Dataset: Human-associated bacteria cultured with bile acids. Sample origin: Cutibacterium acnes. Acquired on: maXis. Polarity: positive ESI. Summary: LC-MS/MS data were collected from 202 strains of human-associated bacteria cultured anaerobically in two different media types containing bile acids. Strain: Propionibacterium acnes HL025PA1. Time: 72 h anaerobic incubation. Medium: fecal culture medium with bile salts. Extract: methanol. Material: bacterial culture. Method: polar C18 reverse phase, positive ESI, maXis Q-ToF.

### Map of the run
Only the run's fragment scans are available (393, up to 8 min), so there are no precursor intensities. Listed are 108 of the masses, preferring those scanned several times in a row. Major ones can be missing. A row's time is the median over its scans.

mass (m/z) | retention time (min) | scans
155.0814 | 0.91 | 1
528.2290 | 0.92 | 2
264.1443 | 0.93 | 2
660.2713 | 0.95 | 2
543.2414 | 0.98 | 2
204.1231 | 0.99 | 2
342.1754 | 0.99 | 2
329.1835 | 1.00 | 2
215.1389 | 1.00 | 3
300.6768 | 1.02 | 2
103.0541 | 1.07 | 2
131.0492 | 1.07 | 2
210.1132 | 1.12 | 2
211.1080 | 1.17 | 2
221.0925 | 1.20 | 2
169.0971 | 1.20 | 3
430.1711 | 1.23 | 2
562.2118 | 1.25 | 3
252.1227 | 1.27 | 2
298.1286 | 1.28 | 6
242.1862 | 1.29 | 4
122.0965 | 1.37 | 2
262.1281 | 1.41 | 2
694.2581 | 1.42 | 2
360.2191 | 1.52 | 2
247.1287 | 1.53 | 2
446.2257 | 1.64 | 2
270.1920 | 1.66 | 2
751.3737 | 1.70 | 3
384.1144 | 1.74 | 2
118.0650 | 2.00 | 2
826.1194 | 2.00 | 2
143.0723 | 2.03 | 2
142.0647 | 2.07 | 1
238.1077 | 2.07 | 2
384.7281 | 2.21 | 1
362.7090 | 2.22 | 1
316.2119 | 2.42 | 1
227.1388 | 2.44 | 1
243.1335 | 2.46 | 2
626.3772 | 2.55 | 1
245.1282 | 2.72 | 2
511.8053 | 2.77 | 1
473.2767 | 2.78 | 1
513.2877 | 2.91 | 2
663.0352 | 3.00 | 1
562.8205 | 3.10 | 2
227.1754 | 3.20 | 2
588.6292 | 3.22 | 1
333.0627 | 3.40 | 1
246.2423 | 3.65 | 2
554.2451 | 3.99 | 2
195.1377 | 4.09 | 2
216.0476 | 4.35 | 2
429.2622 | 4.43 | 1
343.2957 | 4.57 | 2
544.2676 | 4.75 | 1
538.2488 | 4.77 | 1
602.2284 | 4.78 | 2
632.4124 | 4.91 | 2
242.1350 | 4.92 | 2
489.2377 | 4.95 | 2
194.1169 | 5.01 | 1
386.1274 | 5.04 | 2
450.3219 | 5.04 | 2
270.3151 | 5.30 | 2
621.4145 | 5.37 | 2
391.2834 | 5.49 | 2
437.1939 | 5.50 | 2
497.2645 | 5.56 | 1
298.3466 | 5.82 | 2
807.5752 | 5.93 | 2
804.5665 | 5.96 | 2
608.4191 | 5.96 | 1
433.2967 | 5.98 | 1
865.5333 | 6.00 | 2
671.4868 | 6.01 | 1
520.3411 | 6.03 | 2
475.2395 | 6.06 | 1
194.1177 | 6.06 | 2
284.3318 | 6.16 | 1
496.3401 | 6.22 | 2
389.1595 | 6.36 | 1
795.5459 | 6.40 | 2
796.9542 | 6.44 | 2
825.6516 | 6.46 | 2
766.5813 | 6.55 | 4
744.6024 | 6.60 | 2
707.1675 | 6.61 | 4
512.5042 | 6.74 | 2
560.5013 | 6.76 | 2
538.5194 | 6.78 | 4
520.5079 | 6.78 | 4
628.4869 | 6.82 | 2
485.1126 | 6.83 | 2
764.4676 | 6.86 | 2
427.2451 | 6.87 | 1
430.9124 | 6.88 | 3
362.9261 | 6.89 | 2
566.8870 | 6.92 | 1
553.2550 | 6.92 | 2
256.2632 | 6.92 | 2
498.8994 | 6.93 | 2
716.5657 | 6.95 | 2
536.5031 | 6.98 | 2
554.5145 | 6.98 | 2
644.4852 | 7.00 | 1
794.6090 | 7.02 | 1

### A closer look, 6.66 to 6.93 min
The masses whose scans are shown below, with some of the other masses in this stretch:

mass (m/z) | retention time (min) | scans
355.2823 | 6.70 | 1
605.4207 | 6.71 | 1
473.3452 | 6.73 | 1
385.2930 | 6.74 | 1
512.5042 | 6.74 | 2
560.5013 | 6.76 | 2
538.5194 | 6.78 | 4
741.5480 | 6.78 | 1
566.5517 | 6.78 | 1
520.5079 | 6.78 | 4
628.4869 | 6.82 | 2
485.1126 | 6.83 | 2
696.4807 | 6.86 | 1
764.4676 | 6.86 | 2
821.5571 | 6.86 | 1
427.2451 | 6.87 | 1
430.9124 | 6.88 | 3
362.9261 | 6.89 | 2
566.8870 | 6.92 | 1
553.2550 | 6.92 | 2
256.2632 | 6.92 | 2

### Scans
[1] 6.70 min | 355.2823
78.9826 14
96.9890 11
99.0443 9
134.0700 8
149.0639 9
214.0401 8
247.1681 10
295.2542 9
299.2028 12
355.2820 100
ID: Best ion formula, uncertain: C21H39O4+. This scan alone may not settle the call.

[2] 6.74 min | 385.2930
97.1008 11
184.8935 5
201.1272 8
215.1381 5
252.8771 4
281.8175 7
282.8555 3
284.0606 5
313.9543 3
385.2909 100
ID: Likely siloxane background ion. This scan alone may not settle the call. Confidence 0.89.

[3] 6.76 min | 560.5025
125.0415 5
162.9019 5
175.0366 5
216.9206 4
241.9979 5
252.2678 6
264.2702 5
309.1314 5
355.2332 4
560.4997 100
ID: The ion is C34H67NNaO3+. Another ion of the same compound would help confirm this.

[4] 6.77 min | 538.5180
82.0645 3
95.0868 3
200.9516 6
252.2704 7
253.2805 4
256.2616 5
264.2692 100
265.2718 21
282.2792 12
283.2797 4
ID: The fragments point to ceramide: Cer 18:1;O2/16:0, C34H67NO3, [M+H]+.
Peaks:
282.2792: C18H36NO+
264.2692: C18H34N+

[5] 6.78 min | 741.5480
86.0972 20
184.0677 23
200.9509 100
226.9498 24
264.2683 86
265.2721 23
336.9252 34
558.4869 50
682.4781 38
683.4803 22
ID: Best ion formula, uncertain: C39H79N2NaO7P+. This scan alone may not settle the call.

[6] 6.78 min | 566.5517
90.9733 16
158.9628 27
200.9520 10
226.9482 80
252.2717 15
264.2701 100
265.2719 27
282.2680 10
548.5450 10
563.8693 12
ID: Probably Cer 36:1;O2, C36H71NO3, as [M+H]+. Some main peaks are unassigned, so the spectrum may be mixed.

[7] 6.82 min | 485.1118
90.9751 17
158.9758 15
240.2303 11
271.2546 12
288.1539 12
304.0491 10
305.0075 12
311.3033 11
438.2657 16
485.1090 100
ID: The ion is C23H21F3N2NaO3S+. Another ion of the same compound would help confirm this.

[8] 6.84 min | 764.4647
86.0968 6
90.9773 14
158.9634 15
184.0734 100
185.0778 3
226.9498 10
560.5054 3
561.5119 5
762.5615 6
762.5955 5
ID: Best ion formula, uncertain: C45H67NO7P+. Confidence 0.57.
Structure candidates, most likely first:
CCCCCCCCCCCCCCCC(=O)OCC(COP(=O)([O-])OCC[N+](C)(C)C)OC(=O)CCc1ccc(C=CC=CC=Cc2ccccc2)cc1 as [M+H-H2O]+ (16%)
CCCCCCCCC=CCCCCCCCC(=O)OC(COC(c1ccccc1)(c1ccccc1)c1ccccc1)COP(=O)([O-])OCC[N+](C)(C)C as [M+H]+ (6%)
none of these (78%)
Peaks:
184.0734: C5H15NO4P+
86.0968: C5H12N+

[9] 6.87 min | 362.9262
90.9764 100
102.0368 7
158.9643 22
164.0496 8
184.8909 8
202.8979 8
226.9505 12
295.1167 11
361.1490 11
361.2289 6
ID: Likely salt cluster ion. Confidence 0.80.

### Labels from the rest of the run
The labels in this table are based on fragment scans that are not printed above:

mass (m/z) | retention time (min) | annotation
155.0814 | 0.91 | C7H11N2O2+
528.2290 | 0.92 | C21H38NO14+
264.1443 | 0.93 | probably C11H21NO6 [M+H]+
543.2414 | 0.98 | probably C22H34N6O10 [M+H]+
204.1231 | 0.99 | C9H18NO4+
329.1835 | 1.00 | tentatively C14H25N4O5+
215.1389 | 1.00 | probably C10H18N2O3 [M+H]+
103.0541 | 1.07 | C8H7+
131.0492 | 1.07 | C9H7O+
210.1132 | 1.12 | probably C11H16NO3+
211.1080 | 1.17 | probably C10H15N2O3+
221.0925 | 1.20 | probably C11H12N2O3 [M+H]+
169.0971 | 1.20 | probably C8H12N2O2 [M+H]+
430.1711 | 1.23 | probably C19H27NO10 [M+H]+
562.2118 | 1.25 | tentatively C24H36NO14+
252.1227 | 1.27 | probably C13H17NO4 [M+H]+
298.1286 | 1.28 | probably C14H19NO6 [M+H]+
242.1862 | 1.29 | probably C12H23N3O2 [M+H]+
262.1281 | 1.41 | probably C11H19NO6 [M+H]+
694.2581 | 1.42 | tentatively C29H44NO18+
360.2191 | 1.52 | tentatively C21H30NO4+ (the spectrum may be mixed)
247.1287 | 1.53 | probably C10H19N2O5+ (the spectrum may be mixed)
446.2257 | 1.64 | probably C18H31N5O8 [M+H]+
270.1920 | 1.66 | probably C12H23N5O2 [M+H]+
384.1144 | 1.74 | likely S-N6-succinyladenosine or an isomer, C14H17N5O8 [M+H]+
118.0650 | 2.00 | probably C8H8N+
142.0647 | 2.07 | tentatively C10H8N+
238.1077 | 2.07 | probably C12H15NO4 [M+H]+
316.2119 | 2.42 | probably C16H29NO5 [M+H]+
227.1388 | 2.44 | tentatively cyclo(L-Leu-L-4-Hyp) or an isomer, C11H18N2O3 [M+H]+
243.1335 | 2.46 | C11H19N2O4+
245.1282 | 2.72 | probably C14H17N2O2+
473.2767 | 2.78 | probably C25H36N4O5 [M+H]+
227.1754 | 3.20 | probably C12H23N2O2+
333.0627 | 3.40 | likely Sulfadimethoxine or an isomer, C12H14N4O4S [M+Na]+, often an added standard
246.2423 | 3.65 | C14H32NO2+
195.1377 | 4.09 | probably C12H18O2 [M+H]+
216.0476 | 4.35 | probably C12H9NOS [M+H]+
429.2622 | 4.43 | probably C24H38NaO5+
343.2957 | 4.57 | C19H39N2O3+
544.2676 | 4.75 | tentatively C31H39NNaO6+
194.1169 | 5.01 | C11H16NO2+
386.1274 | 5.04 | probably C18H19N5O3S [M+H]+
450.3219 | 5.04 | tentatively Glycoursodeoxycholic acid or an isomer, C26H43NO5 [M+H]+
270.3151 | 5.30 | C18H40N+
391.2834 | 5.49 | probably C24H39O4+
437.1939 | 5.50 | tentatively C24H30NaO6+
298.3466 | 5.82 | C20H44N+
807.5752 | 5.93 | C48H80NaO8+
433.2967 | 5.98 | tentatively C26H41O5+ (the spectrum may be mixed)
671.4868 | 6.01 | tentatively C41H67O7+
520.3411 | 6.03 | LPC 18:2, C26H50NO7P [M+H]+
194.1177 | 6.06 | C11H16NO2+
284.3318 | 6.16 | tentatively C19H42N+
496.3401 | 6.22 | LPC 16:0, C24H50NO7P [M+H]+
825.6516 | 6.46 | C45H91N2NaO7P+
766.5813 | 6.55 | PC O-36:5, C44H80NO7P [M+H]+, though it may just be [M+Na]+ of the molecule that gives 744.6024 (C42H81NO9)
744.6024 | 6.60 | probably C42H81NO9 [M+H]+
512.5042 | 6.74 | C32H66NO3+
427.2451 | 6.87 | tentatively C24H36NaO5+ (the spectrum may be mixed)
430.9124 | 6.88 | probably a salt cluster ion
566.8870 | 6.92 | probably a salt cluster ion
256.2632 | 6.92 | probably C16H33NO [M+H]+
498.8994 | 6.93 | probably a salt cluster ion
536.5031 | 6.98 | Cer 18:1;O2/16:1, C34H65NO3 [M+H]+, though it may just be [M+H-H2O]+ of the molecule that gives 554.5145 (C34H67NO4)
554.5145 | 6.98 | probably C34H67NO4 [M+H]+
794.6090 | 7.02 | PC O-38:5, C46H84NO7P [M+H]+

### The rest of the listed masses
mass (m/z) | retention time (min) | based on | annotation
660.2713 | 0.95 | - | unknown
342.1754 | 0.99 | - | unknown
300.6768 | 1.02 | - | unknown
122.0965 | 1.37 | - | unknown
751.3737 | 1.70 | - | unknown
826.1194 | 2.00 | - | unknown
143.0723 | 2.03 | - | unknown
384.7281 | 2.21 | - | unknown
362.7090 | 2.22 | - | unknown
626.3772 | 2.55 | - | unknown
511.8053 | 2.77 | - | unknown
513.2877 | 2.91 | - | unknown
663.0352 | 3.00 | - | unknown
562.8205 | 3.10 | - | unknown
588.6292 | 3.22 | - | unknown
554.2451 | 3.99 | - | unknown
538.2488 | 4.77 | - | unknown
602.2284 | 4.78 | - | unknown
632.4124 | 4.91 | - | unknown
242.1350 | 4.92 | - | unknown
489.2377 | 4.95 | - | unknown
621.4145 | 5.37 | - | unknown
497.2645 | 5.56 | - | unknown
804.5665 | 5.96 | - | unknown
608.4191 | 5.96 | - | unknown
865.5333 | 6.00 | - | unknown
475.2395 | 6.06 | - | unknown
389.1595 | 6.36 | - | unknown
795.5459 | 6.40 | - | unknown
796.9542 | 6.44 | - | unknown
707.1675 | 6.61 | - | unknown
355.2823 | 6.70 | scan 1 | tentatively C21H39O4+
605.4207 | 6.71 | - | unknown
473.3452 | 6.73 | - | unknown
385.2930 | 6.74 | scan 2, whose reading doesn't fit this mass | unknown
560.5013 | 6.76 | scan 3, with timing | probably [M+Na]+ of the molecule that gives 538.5194 (Cer 18:1;O2/16:0)
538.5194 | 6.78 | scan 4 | Cer 18:1;O2/16:0, C34H67NO3 [M+H]+
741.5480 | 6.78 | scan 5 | tentatively C39H79N2NaO7P+
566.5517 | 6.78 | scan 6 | likely Cer 36:1;O2, C36H71NO3 [M+H]+ (the spectrum may be mixed)
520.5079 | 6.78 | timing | probably [M+H-H2O]+ of the molecule that gives 538.5194 (Cer 18:1;O2/16:0)
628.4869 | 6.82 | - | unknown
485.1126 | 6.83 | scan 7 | probably C23H21F3N2NaO3S+
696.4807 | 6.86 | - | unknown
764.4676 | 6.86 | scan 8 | tentatively C45H67NO7P+
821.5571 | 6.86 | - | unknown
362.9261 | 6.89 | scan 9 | probably a salt cluster ion
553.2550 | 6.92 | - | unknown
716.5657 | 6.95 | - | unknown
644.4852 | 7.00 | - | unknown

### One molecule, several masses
- At 6.78 min, 3 masses probably come from one molecule, Cer 18:1;O2/16:0 (C34H67NO3): 538.5194 [M+H]+, 560.5013 [M+Na]+ and 520.5079 [M+H-H2O]+.